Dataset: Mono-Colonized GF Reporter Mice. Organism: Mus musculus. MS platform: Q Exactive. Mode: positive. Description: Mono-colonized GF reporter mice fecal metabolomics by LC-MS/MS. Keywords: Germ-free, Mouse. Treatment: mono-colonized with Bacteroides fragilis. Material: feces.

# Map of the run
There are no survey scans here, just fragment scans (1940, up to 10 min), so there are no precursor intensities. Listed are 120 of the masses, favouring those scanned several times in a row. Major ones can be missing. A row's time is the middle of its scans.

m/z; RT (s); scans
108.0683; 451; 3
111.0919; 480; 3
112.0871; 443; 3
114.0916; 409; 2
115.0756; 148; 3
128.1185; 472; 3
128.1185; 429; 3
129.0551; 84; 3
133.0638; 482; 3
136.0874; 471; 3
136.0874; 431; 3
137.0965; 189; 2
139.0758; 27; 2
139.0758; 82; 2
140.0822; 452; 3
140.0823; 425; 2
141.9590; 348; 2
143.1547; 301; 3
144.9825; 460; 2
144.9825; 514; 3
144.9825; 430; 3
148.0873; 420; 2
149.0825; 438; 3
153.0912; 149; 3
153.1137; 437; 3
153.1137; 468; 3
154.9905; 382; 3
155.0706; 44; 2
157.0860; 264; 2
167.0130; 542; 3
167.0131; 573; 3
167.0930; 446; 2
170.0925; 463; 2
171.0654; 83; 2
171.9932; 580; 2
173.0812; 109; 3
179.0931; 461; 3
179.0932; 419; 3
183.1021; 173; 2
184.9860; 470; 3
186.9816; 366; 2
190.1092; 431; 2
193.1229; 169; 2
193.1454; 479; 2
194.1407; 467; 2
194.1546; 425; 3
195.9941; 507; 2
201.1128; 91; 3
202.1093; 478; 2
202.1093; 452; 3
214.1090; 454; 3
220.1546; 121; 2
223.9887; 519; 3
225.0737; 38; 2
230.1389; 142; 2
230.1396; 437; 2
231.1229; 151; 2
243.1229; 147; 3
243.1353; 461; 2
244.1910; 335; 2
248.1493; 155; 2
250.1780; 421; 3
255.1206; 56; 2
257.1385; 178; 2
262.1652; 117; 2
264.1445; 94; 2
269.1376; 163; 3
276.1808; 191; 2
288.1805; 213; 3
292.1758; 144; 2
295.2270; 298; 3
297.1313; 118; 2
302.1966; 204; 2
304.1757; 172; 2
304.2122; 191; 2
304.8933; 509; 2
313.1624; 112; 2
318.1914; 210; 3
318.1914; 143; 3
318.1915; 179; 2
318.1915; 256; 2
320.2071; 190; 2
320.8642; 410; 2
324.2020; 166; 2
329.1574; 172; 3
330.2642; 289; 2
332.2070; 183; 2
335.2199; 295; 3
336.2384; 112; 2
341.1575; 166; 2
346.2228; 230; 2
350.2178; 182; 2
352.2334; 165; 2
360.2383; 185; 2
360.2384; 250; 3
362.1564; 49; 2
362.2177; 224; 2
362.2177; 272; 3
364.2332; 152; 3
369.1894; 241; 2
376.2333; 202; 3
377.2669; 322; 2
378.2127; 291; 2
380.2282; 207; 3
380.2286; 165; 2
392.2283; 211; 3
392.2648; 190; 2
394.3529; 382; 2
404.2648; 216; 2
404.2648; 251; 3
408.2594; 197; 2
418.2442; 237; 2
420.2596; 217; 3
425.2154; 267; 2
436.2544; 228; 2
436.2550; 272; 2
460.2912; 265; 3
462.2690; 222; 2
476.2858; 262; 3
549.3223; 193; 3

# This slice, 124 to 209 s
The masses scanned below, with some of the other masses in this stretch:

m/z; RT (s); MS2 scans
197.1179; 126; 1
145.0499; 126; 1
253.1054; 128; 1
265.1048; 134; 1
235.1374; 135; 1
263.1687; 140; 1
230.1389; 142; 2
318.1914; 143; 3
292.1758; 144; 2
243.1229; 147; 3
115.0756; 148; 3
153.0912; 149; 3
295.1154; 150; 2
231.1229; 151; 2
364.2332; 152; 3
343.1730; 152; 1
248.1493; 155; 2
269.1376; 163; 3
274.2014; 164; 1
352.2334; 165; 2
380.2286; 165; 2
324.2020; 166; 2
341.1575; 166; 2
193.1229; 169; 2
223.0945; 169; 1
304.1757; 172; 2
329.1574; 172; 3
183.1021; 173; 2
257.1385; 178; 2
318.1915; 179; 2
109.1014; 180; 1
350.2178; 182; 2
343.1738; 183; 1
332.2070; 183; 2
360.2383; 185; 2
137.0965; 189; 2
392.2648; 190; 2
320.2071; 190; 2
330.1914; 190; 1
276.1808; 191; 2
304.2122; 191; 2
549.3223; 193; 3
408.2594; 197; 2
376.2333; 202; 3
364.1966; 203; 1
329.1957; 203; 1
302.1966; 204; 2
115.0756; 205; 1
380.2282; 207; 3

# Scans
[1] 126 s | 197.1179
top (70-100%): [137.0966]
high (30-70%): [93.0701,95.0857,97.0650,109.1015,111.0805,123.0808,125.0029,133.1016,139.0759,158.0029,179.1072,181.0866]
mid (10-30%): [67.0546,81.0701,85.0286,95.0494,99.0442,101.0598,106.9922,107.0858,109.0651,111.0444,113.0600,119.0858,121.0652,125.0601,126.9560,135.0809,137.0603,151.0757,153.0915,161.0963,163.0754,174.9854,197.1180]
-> Best ion formula, uncertain: C11H17O3+.
Peaks: 67.0546 C5H7+ | 81.0701 C6H9+ | 85.0286 C4H5O2+ | 93.0701 C7H9+ | 95.0494 C6H7O+ | 95.0857 C7H11+ | 97.0650 C6H9O+ | 99.0442 C5H7O2+ | 101.0598 C5H9O2+ | 107.0858 C8H11+ | 109.0651 C7H9O+ | 109.1015 C8H13+ | 111.0444 C6H7O2+ | 111.0805 C7H11O+ | 113.0600 C6H9O2+ | 119.0858 C9H11+ | 121.0652 C8H9O+ | 125.0601 C7H9O2+ | 133.1016 C10H13+ | 135.0809 C9H11O+ | 137.0603 C8H9O2+ | 137.0966 C9H13O+ | 139.0759 C8H11O2+ | 151.0757 C9H11O2+ | 153.0915 C9H13O2+ | 161.0963 C11H13O+ | 163.0754 C10H11O2+ | 179.1072 C11H15O2+ | 181.0866 C10H13O3+ | 197.1180 precursor

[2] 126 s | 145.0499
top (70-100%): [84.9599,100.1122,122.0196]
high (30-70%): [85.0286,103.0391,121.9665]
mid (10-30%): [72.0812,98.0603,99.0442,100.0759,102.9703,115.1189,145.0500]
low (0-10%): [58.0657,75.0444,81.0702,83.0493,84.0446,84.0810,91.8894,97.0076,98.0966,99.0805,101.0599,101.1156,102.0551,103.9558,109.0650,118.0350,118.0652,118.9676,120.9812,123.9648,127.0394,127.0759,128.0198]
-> Best ion formula, uncertain: C6H9O4+. Much of the strong signal is not assigned to this ion.

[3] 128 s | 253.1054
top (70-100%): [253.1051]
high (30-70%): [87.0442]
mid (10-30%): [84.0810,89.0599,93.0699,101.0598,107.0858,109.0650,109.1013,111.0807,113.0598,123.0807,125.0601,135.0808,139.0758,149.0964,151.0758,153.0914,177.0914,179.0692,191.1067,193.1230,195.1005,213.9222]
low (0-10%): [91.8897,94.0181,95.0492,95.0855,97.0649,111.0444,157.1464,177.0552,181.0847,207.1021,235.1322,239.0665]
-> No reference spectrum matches. No confident formula. By mass alone: 125.0601 C7H9O2+, 113.0598 C6H9O2+, 111.0807 C7H11O+, 111.0444 C6H7O2+, 109.1013 C8H13+, 109.0650 C7H9O+, 107.0858 C8H11+, 101.0598 C5H9O2+, 97.0649 C6H9O+, 95.0855 C7H11+, 95.0492 C6H7O+, 93.0699 C7H9+, 89.0599 C4H9O2+, 87.0442 C4H7O2+, 84.0810 C5H10N+. Possible markers: 89.0599 (polyethylene glycol unit), 84.0810 (lysine or pipecolate immonium).

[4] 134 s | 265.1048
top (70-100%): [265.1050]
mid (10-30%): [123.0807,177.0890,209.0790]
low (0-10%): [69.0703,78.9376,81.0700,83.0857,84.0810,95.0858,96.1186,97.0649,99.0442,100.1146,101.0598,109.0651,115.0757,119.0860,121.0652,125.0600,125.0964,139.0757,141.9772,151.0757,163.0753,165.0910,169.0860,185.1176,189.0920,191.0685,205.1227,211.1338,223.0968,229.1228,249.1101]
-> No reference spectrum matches. No confident formula. By mass alone: 125.0964 C8H13O+, 125.0600 C7H9O2+, 121.0652 C8H9O+, 119.0860 C9H11+, 115.0757 C6H11O2+, 109.0651 C7H9O+, 101.0598 C5H9O2+, 99.0442 C5H7O2+, 97.0649 C6H9O+, 95.0858 C7H11+, 84.0810 C5H10N+, 83.0857 C6H11+, 81.0700 C6H9+, 69.0703 C5H9+.

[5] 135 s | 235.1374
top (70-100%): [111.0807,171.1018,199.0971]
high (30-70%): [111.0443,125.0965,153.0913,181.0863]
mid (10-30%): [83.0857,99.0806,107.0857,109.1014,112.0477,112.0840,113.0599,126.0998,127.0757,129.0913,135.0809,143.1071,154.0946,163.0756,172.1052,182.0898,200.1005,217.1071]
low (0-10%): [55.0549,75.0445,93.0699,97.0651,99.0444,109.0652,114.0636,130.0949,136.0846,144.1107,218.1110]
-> Likely formula C10H16O5 ([M+NH4]+, ion C10H20NO5+). What was isolated is the M+1 isotope of that ion.

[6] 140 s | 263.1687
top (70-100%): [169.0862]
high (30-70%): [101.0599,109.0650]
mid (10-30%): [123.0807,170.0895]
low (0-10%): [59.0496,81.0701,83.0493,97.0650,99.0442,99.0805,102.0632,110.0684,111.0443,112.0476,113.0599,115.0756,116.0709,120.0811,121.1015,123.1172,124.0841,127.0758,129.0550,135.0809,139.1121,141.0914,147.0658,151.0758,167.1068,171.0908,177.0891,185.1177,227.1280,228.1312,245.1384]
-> Likely formula C12H20O5 ([M+NH4]+, ion C12H24NO5+). What was isolated is the M+1 isotope of that ion.

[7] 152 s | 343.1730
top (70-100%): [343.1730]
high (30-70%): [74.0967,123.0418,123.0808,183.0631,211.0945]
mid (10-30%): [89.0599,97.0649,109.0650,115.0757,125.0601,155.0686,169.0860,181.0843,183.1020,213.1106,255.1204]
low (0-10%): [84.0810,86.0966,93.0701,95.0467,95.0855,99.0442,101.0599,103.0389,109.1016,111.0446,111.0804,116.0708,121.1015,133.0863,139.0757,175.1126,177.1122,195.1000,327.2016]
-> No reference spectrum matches. No confident formula. By mass alone: 133.0863 C6H13O3+, 125.0601 C7H9O2+, 116.0708 C5H10NO2+, 115.0757 C6H11O2+, 111.0446 C6H7O2+, 109.1016 C8H13+, 109.0650 C7H9O+, 103.0389 C4H7O3+, 101.0599 C5H9O2+, 99.0442 C5H7O2+, 97.0649 C6H9O+, 95.0855 C7H11+, 93.0701 C7H9+, 89.0599 C4H9O2+, 86.0966 C5H12N+, 84.0810 C5H10N+, 74.0967 C4H12N+. Possible markers: 133.0863 (polyethylene glycol unit), 89.0599 (polyethylene glycol unit), 86.0966 (leucine or isoleucine immonium).

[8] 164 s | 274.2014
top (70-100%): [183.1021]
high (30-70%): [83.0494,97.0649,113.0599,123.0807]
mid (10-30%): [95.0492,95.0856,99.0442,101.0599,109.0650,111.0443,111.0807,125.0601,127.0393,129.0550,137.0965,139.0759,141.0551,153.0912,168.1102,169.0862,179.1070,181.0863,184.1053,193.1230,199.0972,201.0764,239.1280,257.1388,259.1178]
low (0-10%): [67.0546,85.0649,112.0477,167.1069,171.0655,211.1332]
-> Best ion formula, uncertain: C14H28NO4+. Another ion of the same compound would help confirm this.
Peaks: 67.0546 C5H7+ | 83.0494 C5H7O+ | 85.0649 C5H9O+ | 95.0492 C6H7O+ | 95.0856 C7H11+ | 97.0649 C6H9O+ | 99.0442 C5H7O2+ | 101.0599 C5H9O2+ | 109.0650 C7H9O+ | 111.0443 C6H7O2+ | 111.0807 C7H11O+ | 113.0599 C6H9O2+ | 125.0601 C7H9O2+ | 127.0393 C6H7O3+ | 129.0550 C6H9O3+ | 137.0965 C9H13O+ | 139.0759 C8H11O2+ | 141.0551 C7H9O3+ | 179.1070 C11H15O2+ | 193.1230 C12H17O2+ | 211.1332 C12H19O3+

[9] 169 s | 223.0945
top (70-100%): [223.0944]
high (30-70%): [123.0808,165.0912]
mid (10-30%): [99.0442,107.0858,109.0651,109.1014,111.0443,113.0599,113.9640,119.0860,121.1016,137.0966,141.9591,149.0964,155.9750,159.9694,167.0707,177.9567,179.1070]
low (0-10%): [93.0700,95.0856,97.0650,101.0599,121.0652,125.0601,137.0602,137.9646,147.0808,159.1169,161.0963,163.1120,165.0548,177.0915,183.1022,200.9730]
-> Best ion formula, uncertain: C10H16NaO4+. This scan alone may not settle the call.
Peaks: 93.0700 C7H9+ | 95.0856 C7H11+ | 97.0650 C6H9O+ | 99.0442 C5H7O2+ | 101.0599 C5H9O2+ | 107.0858 C8H11+ | 109.0651 C7H9O+ | 109.1014 C8H13+ | 111.0443 C6H7O2+ | 113.0599 C6H9O2+ | 119.0860 C9H11+ | 121.0652 C8H9O+ | 125.0601 C7H9O2+ | 137.0602 C8H9O2+ | 137.0966 C9H13O+ | 147.0808 C10H11O+ | 149.0964 C10H13O+ | 165.0912 C10H13O2+ | 167.0707 C9H11O3+ | 183.1022 C10H15O3+ | 223.0944 precursor

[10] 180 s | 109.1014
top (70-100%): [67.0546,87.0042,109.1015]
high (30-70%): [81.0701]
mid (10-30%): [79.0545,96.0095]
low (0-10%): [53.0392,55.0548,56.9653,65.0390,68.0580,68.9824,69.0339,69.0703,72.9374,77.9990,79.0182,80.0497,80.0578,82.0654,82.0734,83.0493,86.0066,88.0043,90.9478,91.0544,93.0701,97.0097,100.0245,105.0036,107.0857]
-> Composition C8H13+; not identified further.
Peaks: 55.0548 C4H7+ | 67.0546 C5H7+ | 69.0703 C5H9+ | 79.0545 C6H7+ | 81.0701 C6H9+ | 109.1015 precursor

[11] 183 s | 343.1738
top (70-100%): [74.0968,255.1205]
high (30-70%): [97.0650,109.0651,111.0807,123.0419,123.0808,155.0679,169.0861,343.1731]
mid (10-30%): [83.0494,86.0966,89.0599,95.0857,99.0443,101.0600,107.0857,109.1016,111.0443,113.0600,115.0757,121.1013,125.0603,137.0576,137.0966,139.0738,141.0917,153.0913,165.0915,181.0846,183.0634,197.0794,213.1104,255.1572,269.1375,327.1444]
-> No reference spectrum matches. No confident formula. By mass alone: 141.0917 C8H13O2+, 137.0966 C9H13O+, 125.0603 C7H9O2+, 115.0757 C6H11O2+, 113.0600 C6H9O2+, 111.0807 C7H11O+, 111.0443 C6H7O2+, 109.1016 C8H13+, 109.0651 C7H9O+, 107.0857 C8H11+, 101.0600 C5H9O2+, 99.0443 C5H7O2+, 97.0650 C6H9O+, 95.0857 C7H11+, 89.0599 C4H9O2+, 86.0966 C5H12N+, 83.0494 C5H7O+, 74.0968 C4H12N+. Possible markers: 89.0599 (polyethylene glycol unit).

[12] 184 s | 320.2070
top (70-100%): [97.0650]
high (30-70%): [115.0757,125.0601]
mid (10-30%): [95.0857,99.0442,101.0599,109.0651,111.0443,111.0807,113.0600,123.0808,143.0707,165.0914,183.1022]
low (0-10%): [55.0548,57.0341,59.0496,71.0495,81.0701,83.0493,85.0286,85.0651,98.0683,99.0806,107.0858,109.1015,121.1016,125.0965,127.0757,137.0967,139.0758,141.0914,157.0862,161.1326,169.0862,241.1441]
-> Likely formula C15H26O6 ([M+NH4]+, ion C15H30NO6+).
Peaks: 55.0548 C4H7+ | 57.0341 C3H5O+ | 59.0496 C3H7O+ | 71.0495 C4H7O+ | 81.0701 C6H9+ | 83.0493 C5H7O+ | 85.0286 C4H5O2+ | 85.0651 C5H9O+ | 95.0857 C7H11+ | 97.0650 C6H9O+ | 99.0442 C5H7O2+ | 99.0806 C6H11O+ | 101.0599 C5H9O2+ | 107.0858 C8H11+ | 109.0651 C7H9O+ | 109.1015 C8H13+ | 111.0443 C6H7O2+ | 111.0807 C7H11O+ | 113.0600 C6H9O2+ | 115.0757 C6H11O2+ | 125.0601 C7H9O2+ | 125.0965 C8H13O+ | 127.0757 C7H11O2+ | 137.0967 C9H13O+ | 139.0758 C8H11O2+ | 141.0914 C8H13O2+ | 143.0707 C7H11O3+ | 157.0862 C8H13O3+ | 161.1326 C12H17+ | 165.0914 C10H13O2+ | 169.0862 C9H13O3+ | 241.1441 C13H21O4+

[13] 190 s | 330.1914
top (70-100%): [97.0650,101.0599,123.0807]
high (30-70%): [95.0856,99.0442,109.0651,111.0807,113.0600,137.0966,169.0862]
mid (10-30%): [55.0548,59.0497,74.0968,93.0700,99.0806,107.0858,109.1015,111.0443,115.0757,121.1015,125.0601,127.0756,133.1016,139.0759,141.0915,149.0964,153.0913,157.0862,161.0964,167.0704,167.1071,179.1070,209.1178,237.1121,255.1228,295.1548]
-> Best ion formula, uncertain: C16H28NO6+.
Peaks: 55.0548 C4H7+ | 59.0497 C3H7O+ | 93.0700 C7H9+ | 95.0856 C7H11+ | 97.0650 C6H9O+ | 99.0442 C5H7O2+ | 99.0806 C6H11O+ | 101.0599 C5H9O2+ | 107.0858 C8H11+ | 109.0651 C7H9O+ | 109.1015 C8H13+ | 111.0443 C6H7O2+ | 111.0807 C7H11O+ | 113.0600 C6H9O2+ | 115.0757 C6H11O2+ | 125.0601 C7H9O2+ | 127.0756 C7H11O2+ | 133.1016 C10H13+ | 137.0966 C9H13O+ | 139.0759 C8H11O2+ | 141.0915 C8H13O2+ | 149.0964 C10H13O+ | 153.0913 C9H13O2+ | 157.0862 C8H13O3+ | 161.0964 C11H13O+ | 167.0704 C9H11O3+ | 167.1071 C10H15O2+ | 169.0862 C9H13O3+ | 179.1070 C11H15O2+ | 209.1178 C12H17O3+ | 237.1121 C13H17O4+ | 255.1228 C13H19O5+ | 295.1548 C16H23O5+

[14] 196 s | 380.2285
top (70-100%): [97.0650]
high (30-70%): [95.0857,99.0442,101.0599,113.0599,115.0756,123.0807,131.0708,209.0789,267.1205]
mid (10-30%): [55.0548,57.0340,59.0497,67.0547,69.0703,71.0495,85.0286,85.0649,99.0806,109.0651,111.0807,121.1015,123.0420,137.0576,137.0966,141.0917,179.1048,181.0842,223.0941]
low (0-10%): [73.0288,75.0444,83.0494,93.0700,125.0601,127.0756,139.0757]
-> Best ion formula, uncertain: C17H34NO8+. Another ion of the same compound would help confirm this.
Peaks: 55.0548 C4H7+ | 57.0340 C3H5O+ | 59.0497 C3H7O+ | 67.0547 C5H7+ | 69.0703 C5H9+ | 71.0495 C4H7O+ | 73.0288 C3H5O2+ | 75.0444 C3H7O2+ | 83.0494 C5H7O+ | 85.0286 C4H5O2+ | 85.0649 C5H9O+ | 93.0700 C7H9+ | 95.0857 C7H11+ | 97.0650 C6H9O+ | 99.0442 C5H7O2+ | 99.0806 C6H11O+ | 101.0599 C5H9O2+ | 109.0651 C7H9O+ | 111.0807 C7H11O+ | 113.0599 C6H9O2+ | 115.0756 C6H11O2+ | 125.0601 C7H9O2+ | 127.0756 C7H11O2+ | 131.0708 C6H11O3+ | 137.0966 C9H13O+ | 139.0757 C8H11O2+ | 141.0917 C8H13O2+

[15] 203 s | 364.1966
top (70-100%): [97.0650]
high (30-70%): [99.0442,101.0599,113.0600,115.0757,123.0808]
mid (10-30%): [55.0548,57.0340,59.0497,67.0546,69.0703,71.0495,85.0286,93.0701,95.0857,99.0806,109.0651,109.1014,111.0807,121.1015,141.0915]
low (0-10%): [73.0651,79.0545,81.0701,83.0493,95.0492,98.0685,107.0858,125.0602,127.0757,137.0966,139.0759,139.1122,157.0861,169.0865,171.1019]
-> Likely formula C16H26O8 ([M+NH4]+, ion C16H30NO8+).
Peaks: 55.0548 C4H7+ | 57.0340 C3H5O+ | 59.0497 C3H7O+ | 67.0546 C5H7+ | 69.0703 C5H9+ | 71.0495 C4H7O+ | 73.0651 C4H9O+ | 79.0545 C6H7+ | 81.0701 C6H9+ | 83.0493 C5H7O+ | 85.0286 C4H5O2+ | 93.0701 C7H9+ | 95.0492 C6H7O+ | 95.0857 C7H11+ | 97.0650 C6H9O+ | 99.0442 C5H7O2+ | 99.0806 C6H11O+ | 101.0599 C5H9O2+ | 107.0858 C8H11+ | 109.0651 C7H9O+ | 109.1014 C8H13+ | 111.0807 C7H11O+ | 113.0600 C6H9O2+ | 115.0757 C6H11O2+ | 125.0602 C7H9O2+ | 127.0757 C7H11O2+ | 137.0966 C9H13O+ | 139.0759 C8H11O2+ | 139.1122 C9H15O+ | 141.0915 C8H13O2+ | 157.0861 C8H13O3+ | 169.0865 C9H13O3+ | 171.1019 C9H15O3+

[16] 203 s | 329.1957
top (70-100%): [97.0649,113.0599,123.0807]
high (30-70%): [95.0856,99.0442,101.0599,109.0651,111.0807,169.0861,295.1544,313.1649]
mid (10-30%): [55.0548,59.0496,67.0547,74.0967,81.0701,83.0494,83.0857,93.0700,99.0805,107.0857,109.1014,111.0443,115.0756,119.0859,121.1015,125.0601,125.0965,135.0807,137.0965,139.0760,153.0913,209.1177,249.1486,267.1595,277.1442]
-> Best ion formula, uncertain: C17H29O6+. Another ion of the same compound would help confirm this.
Peaks: 55.0548 C4H7+ | 59.0496 C3H7O+ | 67.0547 C5H7+ | 81.0701 C6H9+ | 83.0494 C5H7O+ | 83.0857 C6H11+ | 93.0700 C7H9+ | 95.0856 C7H11+ | 97.0649 C6H9O+ | 99.0442 C5H7O2+ | 99.0805 C6H11O+ | 101.0599 C5H9O2+ | 107.0857 C8H11+ | 109.0651 C7H9O+ | 109.1014 C8H13+ | 111.0443 C6H7O2+ | 111.0807 C7H11O+ | 113.0599 C6H9O2+ | 115.0756 C6H11O2+ | 119.0859 C9H11+ | 125.0601 C7H9O2+ | 125.0965 C8H13O+ | 135.0807 C9H11O+ | 137.0965 C9H13O+ | 139.0760 C8H11O2+ | 153.0913 C9H13O2+ | 169.0861 C9H13O3+ | 209.1177 C12H17O3+ | 249.1486 C15H21O3+ | 267.1595 C15H23O4+ | 277.1442 C16H21O4+ | 295.1544 C16H23O5+ | 313.1649 C16H25O6+

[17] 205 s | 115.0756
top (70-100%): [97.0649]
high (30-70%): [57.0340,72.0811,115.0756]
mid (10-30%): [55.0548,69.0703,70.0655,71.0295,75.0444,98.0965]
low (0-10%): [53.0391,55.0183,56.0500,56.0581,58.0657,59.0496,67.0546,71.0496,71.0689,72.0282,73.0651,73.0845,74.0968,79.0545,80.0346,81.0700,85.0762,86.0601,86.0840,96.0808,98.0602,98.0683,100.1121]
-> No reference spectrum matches. No confident formula. Losses from the precursor: H2O to 97.0649, CH2O2 to 69.0703, C2H4O2 to 55.0548. By mass alone: 97.0649 C6H9O+, 75.0444 C3H7O2+, 73.0651 C4H9O+, 70.0655 C4H8N+, 69.0703 C5H9+, 59.0496 C3H7O+, 57.0340 C3H5O+, 55.0548 C4H7+. Possible markers: 70.0655 (proline immonium).

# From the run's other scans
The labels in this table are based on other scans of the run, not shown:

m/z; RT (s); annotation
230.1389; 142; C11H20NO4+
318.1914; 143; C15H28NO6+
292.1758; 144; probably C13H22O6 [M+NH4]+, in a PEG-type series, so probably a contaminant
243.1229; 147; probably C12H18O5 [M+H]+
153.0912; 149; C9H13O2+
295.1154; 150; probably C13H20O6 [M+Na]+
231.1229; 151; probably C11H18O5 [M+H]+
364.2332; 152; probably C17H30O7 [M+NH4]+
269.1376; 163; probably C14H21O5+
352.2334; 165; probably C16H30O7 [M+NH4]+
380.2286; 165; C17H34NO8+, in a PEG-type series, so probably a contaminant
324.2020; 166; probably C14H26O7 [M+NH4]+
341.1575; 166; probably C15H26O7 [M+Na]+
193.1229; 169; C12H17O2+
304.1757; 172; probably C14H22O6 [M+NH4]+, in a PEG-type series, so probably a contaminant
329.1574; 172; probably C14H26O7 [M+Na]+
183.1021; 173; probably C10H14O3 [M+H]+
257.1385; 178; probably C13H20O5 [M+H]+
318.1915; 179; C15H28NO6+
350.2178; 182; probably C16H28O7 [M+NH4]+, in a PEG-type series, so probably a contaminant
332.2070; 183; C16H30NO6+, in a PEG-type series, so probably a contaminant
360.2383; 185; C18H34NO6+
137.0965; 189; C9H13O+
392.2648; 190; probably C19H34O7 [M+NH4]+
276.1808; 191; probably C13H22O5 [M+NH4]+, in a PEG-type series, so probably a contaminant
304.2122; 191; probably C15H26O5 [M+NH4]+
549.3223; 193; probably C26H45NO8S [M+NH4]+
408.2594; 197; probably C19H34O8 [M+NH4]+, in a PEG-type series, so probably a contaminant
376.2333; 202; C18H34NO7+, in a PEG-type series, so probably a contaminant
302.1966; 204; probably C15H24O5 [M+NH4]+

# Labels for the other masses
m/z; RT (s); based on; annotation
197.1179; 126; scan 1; tentatively C11H17O3+
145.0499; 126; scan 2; tentatively C6H9O4+ (the spectrum may be mixed)
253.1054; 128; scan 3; unknown
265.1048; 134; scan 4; unknown
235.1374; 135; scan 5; perhaps an isotope peak of C10H20NO5+
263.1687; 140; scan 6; perhaps an isotope peak of C12H24NO5+
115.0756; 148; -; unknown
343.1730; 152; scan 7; unknown
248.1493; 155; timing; probably [M+NH4]+ of the molecule that gives 231.1229 (C11H18O5)
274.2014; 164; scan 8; tentatively C14H28NO4+
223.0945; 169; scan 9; tentatively C10H16NaO4+
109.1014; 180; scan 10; C8H13+
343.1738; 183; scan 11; unknown
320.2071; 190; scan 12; probably C15H26O6 [M+NH4]+, in a PEG-type series, so probably a contaminant
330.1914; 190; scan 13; tentatively C16H28NO6+
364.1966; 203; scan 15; probably C16H26O8 [M+NH4]+
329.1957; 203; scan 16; tentatively C17H29O6+
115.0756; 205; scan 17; unknown
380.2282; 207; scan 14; tentatively C17H34NO8+

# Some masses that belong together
- At 151 s, 2 masses probably come from one molecule, C11H18O5: 231.1229 [M+H]+ and 248.1493 [M+NH4]+.